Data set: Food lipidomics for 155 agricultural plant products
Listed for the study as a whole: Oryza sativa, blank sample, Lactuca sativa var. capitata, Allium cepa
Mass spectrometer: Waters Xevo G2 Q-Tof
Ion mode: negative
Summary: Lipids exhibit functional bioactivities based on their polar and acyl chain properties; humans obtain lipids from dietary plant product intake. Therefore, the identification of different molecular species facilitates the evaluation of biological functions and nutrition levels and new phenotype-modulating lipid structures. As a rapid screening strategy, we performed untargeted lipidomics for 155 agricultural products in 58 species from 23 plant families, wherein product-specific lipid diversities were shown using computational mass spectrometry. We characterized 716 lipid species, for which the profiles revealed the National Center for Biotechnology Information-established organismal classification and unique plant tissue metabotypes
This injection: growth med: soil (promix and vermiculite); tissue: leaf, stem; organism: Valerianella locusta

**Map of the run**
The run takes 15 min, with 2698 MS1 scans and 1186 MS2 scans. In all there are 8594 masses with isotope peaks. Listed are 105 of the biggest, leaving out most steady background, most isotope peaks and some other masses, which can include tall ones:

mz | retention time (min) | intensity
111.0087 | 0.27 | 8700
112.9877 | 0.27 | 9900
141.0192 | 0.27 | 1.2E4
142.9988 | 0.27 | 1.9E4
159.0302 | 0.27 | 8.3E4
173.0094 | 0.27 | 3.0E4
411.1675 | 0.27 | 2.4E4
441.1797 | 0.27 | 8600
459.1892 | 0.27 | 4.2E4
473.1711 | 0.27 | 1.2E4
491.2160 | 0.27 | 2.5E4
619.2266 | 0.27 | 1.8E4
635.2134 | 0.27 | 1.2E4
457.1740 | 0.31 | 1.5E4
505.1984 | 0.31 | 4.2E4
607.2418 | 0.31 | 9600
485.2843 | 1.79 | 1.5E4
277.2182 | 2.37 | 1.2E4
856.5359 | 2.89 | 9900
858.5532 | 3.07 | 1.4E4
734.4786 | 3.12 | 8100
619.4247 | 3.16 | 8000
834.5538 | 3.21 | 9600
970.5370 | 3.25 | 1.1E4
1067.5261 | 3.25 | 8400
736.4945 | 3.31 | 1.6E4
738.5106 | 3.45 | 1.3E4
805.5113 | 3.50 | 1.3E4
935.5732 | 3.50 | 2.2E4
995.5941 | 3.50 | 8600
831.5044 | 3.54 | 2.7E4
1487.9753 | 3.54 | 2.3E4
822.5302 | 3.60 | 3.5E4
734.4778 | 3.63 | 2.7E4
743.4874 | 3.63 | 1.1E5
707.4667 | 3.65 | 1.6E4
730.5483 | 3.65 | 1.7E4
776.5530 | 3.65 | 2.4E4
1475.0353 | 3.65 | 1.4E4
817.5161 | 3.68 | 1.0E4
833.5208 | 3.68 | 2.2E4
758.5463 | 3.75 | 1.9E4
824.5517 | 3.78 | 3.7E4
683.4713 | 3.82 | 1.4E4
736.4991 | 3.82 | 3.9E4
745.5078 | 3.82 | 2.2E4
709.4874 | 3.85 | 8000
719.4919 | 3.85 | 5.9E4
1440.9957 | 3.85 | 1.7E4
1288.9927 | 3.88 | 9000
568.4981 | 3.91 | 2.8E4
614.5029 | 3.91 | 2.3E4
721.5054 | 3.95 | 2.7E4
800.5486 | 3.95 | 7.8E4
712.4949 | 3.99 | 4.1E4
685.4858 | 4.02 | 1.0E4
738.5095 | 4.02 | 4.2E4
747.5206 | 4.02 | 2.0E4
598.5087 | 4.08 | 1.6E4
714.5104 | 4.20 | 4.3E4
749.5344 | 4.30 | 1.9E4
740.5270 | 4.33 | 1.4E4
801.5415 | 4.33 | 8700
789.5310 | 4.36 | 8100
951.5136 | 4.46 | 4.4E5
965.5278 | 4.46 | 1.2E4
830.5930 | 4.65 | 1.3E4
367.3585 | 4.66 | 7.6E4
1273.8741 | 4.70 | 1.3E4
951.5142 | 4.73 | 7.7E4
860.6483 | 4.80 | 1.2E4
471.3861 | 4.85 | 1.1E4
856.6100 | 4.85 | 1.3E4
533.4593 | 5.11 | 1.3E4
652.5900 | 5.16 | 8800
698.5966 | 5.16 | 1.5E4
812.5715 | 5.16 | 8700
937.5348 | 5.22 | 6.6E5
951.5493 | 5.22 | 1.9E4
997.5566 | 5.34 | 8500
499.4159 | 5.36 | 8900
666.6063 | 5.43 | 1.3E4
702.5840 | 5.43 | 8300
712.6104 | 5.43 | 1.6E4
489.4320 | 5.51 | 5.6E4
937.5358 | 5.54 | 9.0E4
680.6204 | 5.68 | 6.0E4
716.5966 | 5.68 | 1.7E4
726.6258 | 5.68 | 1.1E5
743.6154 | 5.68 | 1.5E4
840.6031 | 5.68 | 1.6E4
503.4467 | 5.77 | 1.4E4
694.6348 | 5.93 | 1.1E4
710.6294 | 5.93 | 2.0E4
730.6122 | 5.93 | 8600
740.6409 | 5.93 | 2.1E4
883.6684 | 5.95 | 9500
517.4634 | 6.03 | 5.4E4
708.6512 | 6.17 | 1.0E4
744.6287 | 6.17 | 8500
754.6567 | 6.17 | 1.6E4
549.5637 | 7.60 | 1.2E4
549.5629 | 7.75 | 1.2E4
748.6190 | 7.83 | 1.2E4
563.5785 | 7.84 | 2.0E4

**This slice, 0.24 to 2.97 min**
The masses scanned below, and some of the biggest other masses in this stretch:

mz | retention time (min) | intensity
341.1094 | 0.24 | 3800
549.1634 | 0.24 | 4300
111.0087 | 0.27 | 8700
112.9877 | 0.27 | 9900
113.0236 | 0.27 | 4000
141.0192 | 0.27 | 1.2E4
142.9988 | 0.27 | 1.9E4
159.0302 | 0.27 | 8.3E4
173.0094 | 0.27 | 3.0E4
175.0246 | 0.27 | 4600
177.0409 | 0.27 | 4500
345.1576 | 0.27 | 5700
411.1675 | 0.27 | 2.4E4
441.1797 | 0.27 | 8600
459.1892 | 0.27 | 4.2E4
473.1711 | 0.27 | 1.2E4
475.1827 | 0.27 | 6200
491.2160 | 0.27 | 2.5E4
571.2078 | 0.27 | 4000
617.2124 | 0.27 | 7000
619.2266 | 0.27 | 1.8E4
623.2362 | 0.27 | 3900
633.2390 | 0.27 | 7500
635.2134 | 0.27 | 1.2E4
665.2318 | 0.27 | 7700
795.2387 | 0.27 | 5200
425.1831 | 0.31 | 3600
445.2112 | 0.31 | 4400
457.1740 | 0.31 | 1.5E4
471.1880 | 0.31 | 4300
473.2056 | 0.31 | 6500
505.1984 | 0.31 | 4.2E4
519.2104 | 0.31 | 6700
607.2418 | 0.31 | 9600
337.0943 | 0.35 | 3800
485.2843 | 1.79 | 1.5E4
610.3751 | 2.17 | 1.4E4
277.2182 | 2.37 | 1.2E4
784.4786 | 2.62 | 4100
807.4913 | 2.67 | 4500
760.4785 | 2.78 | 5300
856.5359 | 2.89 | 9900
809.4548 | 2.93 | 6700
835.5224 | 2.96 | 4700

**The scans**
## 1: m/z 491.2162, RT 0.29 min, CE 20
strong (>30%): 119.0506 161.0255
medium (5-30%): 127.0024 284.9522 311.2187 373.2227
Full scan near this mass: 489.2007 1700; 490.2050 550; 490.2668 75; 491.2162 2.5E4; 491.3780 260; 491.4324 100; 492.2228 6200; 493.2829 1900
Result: Ranked ion formulas (unconfirmed): C21H36N2O9P- 0.10.

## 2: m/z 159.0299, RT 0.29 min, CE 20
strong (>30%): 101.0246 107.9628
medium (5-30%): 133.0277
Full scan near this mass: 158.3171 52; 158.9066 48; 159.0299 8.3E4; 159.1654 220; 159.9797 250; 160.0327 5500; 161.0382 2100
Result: C6H7O5-; most likely C6H8O5 as [M-H]-. No structure assigned. Confidence 0.77.
Ranked candidates for C6H8O5 [M-H]-:
- 2,3-dihydroxy-4,5-dioxohexanal, CC(=O)C(=O)C(O)C(O)C=O 0.11
- not listed 0.89
Peak formulas, by exact mass:
- 101.0246: C4H5O3- (loss of C2H2O2)

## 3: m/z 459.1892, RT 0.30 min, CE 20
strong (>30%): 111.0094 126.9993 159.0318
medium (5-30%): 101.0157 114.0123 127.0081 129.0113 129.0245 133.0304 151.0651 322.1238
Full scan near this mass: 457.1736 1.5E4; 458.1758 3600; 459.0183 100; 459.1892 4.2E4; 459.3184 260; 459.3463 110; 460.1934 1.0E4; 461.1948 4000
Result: Ranked ion formulas (unconfirmed): C23H31N4O2S2- 0.08.

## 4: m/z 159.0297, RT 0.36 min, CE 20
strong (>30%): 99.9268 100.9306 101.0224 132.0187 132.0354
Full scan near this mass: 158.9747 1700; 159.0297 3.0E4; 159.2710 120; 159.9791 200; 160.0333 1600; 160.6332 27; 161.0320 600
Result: Ion formula probably C6H7O5-. This scan alone may not settle the call. Much of the strong signal is not assigned to this ion.

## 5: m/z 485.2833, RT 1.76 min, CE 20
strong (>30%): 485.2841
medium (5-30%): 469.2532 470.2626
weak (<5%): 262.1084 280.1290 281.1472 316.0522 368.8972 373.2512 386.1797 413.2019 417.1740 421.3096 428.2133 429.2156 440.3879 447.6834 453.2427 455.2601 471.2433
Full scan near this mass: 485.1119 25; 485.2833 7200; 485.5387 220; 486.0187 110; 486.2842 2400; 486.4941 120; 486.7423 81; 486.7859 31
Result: Tentatively CC(C)(C)c1cc2c(c(C(C)(C)C)c1)OP(=O)(O)Oc1c(cc(C(C)(C)C)cc1C(C)(C)C)C2 (C29H43O4P, [M-H]-). This scan alone may not settle the call. Confidence 0.58.
Ranked candidates for C29H43O4P [M-H]-:
- CC(C)(C)c1cc2c(c(C(C)(C)C)c1)OP(=O)(O)Oc1c(cc(C(C)(C)C)cc1C(C)(C)C)C2 0.58
- not listed 0.42
Peak formulas, by exact mass:
- 429.2156: C25H34O4P- (loss of C4H8)
- 469.2532: C28H38O4P- (loss of CH4)
- 485.2841: precursor

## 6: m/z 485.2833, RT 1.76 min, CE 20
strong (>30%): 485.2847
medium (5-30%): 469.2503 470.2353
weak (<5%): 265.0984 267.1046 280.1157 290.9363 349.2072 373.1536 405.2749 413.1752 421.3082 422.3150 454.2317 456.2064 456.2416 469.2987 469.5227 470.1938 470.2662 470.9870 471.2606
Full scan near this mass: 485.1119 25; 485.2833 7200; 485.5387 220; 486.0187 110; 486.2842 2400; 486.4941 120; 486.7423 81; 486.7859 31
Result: Ion formula probably C29H42O4P-. This scan alone may not settle the call.

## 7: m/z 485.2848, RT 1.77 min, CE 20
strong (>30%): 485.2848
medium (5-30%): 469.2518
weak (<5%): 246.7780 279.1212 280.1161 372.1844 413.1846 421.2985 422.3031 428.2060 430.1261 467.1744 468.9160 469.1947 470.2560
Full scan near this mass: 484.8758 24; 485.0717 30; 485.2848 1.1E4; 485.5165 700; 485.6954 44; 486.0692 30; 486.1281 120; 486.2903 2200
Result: Ion formula probably C29H42O4P-. This scan alone may not settle the call.

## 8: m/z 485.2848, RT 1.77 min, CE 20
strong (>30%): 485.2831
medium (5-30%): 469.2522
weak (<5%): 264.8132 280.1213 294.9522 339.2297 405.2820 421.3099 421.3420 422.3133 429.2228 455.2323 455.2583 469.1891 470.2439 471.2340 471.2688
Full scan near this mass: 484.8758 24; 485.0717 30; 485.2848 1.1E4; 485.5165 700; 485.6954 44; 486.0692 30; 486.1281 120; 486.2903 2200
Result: Tentatively CC(C)(C)c1cc2c(c(C(C)(C)C)c1)OP(=O)(O)Oc1c(cc(C(C)(C)C)cc1C(C)(C)C)C2 (C29H43O4P, [M-H]-). This scan alone may not settle the call. Confidence 0.58.
Ranked candidates for C29H43O4P [M-H]-:
- CC(C)(C)c1cc2c(c(C(C)(C)C)c1)OP(=O)(O)Oc1c(cc(C(C)(C)C)cc1C(C)(C)C)C2 0.58
- not listed 0.42
Peak formulas, by exact mass:
- 429.2228: C25H34O4P- (loss of C4H8)
- 455.2323: C27H36O4P- (loss of C2H6)
- 469.2522: C28H38O4P- (loss of CH4)
- 471.2688: C28H40O4P- (loss of CH2)
- 485.2831: precursor

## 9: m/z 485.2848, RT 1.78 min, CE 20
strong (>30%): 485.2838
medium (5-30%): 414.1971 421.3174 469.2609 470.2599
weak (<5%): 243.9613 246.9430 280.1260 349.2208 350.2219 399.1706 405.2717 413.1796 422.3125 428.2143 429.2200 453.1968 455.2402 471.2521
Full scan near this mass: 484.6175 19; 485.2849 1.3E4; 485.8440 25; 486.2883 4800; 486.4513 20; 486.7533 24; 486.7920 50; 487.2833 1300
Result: Ion formula probably C29H42O4P-. This scan alone may not settle the call.

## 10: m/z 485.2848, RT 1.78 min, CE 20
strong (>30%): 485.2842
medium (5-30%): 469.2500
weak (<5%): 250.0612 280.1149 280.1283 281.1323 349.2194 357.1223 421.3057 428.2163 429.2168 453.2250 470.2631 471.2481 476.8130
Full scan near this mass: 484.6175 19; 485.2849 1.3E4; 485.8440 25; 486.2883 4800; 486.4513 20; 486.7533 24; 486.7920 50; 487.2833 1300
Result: Tentatively CC(C)(C)c1cc2c(c(C(C)(C)C)c1)OP(=O)(O)Oc1c(cc(C(C)(C)C)cc1C(C)(C)C)C2 (C29H43O4P, [M-H]-). This scan alone may not settle the call. Confidence 0.58.
Ranked candidates for C29H43O4P [M-H]-:
- CC(C)(C)c1cc2c(c(C(C)(C)C)c1)OP(=O)(O)Oc1c(cc(C(C)(C)C)cc1C(C)(C)C)C2 0.58
- not listed 0.42
Peak formulas, by exact mass:
- 281.1323: C15H22O3P-
- 429.2168: C25H34O4P- (loss of C4H8)
- 469.2500: C28H38O4P- (loss of CH4)
- 485.2842: precursor

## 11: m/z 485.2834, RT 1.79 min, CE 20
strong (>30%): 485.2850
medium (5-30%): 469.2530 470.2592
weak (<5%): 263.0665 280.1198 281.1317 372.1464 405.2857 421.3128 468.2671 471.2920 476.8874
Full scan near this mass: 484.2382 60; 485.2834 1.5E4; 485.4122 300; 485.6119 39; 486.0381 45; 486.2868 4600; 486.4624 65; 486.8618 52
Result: Tentatively CC(C)(C)c1cc2c(c(C(C)(C)C)c1)OP(=O)(O)Oc1c(cc(C(C)(C)C)cc1C(C)(C)C)C2 (C29H43O4P, [M-H]-). This scan alone may not settle the call. Confidence 0.58.
Ranked candidates for C29H43O4P [M-H]-:
- CC(C)(C)c1cc2c(c(C(C)(C)C)c1)OP(=O)(O)Oc1c(cc(C(C)(C)C)cc1C(C)(C)C)C2 0.58
- not listed 0.42
Peak formulas, by exact mass:
- 281.1317: C15H22O3P-
- 469.2530: C28H38O4P- (loss of CH4)
- 485.2850: precursor

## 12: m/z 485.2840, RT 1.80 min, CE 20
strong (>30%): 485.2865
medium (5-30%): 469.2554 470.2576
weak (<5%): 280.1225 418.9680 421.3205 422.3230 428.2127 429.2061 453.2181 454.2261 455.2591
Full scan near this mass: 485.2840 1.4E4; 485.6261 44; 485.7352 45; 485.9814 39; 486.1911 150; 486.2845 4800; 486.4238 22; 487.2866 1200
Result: Tentatively CC(C)(C)c1cc2c(c(C(C)(C)C)c1)OP(=O)(O)Oc1c(cc(C(C)(C)C)cc1C(C)(C)C)C2 (C29H43O4P, [M-H]-). This scan alone may not settle the call. Confidence 0.58.
Ranked candidates for C29H43O4P [M-H]-:
- CC(C)(C)c1cc2c(c(C(C)(C)C)c1)OP(=O)(O)Oc1c(cc(C(C)(C)C)cc1C(C)(C)C)C2 0.58
- not listed 0.42
Peak formulas, by exact mass:
- 469.2554: C28H38O4P- (loss of CH4)
- 485.2865: precursor

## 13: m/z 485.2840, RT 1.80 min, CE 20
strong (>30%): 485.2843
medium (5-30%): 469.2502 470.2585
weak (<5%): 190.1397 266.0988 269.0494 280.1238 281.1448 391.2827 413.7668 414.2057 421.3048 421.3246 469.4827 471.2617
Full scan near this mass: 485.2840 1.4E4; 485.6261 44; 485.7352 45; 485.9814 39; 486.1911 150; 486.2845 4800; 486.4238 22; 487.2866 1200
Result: Tentatively CC(C)(C)c1cc2c(c(C(C)(C)C)c1)OP(=O)(O)Oc1c(cc(C(C)(C)C)cc1C(C)(C)C)C2 (C29H43O4P, [M-H]-). This scan alone may not settle the call. Confidence 0.58.
Ranked candidates for C29H43O4P [M-H]-:
- CC(C)(C)c1cc2c(c(C(C)(C)C)c1)OP(=O)(O)Oc1c(cc(C(C)(C)C)cc1C(C)(C)C)C2 0.58
- not listed 0.42
Peak formulas, by exact mass:
- 469.2502: C28H38O4P- (loss of CH4)
- 485.2843: precursor

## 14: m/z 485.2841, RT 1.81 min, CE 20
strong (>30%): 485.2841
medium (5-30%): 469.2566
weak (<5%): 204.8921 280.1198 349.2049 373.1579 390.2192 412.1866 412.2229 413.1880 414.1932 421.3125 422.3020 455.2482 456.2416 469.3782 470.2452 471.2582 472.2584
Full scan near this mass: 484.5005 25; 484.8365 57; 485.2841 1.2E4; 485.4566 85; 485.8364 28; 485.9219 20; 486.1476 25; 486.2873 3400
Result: Ion formula probably C29H42O4P-. This scan alone may not settle the call.

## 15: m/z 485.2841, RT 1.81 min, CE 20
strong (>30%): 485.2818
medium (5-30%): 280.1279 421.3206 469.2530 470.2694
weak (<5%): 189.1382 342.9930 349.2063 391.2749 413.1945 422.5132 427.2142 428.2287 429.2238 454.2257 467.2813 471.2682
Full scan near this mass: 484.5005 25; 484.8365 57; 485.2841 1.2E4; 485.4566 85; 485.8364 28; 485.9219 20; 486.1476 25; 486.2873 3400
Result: Ion formula probably C29H42O4P-. This scan alone may not settle the call.

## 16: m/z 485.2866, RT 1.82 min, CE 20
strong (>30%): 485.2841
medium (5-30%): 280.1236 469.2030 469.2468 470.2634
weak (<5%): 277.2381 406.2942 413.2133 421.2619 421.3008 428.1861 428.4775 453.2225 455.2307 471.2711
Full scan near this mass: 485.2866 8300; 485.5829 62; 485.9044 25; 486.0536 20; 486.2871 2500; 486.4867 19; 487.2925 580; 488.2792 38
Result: Tentatively CC(C)(C)c1cc2c(c(C(C)(C)C)c1)OP(=O)(O)Oc1c(cc(C(C)(C)C)cc1C(C)(C)C)C2 (C29H43O4P, [M-H]-). This scan alone may not settle the call. Confidence 0.58.
Ranked candidates for C29H43O4P [M-H]-:
- CC(C)(C)c1cc2c(c(C(C)(C)C)c1)OP(=O)(O)Oc1c(cc(C(C)(C)C)cc1C(C)(C)C)C2 0.58
- not listed 0.42
Peak formulas, by exact mass:
- 469.2468: C28H38O4P- (loss of CH4)
- 485.2841: precursor

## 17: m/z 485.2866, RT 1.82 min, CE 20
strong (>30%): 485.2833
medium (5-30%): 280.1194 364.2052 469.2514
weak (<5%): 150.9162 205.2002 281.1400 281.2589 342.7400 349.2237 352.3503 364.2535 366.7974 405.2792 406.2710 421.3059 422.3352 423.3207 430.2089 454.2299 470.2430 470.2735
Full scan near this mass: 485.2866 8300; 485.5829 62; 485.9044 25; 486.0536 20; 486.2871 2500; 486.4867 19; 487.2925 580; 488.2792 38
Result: Ion formula probably C29H42O4P-. This scan alone may not settle the call.

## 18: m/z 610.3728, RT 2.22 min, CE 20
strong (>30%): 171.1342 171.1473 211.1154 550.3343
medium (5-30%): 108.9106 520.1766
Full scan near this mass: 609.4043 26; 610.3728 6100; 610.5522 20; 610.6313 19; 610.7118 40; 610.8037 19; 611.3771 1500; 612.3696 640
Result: Ion formula probably C29H57NO10P-. Much of the strong signal is not assigned to this ion.

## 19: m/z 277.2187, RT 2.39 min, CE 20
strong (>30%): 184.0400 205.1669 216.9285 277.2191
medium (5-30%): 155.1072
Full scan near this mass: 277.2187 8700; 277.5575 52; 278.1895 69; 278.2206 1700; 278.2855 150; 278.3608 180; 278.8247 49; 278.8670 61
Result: Ion formula probably C18H29O2-. Much of the strong signal is not assigned to this ion.

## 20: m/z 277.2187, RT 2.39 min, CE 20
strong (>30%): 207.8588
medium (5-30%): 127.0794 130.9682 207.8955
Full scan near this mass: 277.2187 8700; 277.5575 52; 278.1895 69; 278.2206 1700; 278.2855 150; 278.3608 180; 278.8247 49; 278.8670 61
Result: Ion formula probably C18H29O2-. Much of the strong signal is not assigned to this ion.

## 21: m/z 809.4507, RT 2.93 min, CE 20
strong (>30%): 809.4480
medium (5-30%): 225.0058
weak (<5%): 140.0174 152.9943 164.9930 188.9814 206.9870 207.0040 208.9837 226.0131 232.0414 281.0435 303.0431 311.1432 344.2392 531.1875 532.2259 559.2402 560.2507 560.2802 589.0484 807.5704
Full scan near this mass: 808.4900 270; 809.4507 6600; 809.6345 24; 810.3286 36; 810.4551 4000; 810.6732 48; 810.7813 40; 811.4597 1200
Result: sulfoquinovosyldiacylglycerol; SQDG 34:6; C43H70O12S; [M-H]-. Only the total of carbons and double bonds is known.
Peak formulas, by exact mass:
- 311.1432: C23H19O-
- 531.1875: C24H35O11S-
- 809.4480: precursor

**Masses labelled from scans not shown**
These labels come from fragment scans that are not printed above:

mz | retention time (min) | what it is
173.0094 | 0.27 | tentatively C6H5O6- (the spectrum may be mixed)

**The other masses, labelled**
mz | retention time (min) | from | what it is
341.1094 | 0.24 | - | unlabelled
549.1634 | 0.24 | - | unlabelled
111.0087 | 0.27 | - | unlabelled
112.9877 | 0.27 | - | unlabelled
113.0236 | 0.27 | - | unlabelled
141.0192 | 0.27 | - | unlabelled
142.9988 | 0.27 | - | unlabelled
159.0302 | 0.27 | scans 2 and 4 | probably C6H8O5 [M-H]-
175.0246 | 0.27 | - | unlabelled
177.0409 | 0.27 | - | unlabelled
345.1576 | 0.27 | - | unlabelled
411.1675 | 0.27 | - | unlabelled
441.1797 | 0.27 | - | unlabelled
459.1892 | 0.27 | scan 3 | unlabelled
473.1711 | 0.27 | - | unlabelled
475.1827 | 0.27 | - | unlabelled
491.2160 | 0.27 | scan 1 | unlabelled
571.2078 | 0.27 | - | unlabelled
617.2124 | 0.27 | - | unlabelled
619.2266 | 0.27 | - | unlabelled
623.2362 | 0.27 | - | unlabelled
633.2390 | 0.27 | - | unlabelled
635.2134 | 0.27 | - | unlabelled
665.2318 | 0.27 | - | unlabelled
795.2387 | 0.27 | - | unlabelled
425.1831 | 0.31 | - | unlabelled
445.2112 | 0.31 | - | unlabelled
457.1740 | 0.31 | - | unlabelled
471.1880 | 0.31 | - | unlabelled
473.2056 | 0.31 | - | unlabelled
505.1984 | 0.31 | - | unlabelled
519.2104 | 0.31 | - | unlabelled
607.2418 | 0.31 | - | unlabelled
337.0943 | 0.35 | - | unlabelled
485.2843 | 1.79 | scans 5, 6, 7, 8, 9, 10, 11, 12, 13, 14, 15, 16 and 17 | tentatively CC(C)(C)c1cc2c(c(C(C)(C)C)c1)OP(=O)(O)Oc1c(cc(C(C)(C)C)cc1C(C)(C)C)C2, C29H43O4P [M-H]-, usually a lab contaminant
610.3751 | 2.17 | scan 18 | tentatively C29H57NO10P- (the spectrum may be mixed)
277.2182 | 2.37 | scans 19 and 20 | tentatively C18H29O2- (the spectrum may be mixed)
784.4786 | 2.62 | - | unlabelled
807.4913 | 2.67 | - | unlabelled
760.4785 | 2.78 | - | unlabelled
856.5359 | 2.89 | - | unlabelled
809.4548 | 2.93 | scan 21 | SQDG 34:6, C43H70O12S [M-H]-
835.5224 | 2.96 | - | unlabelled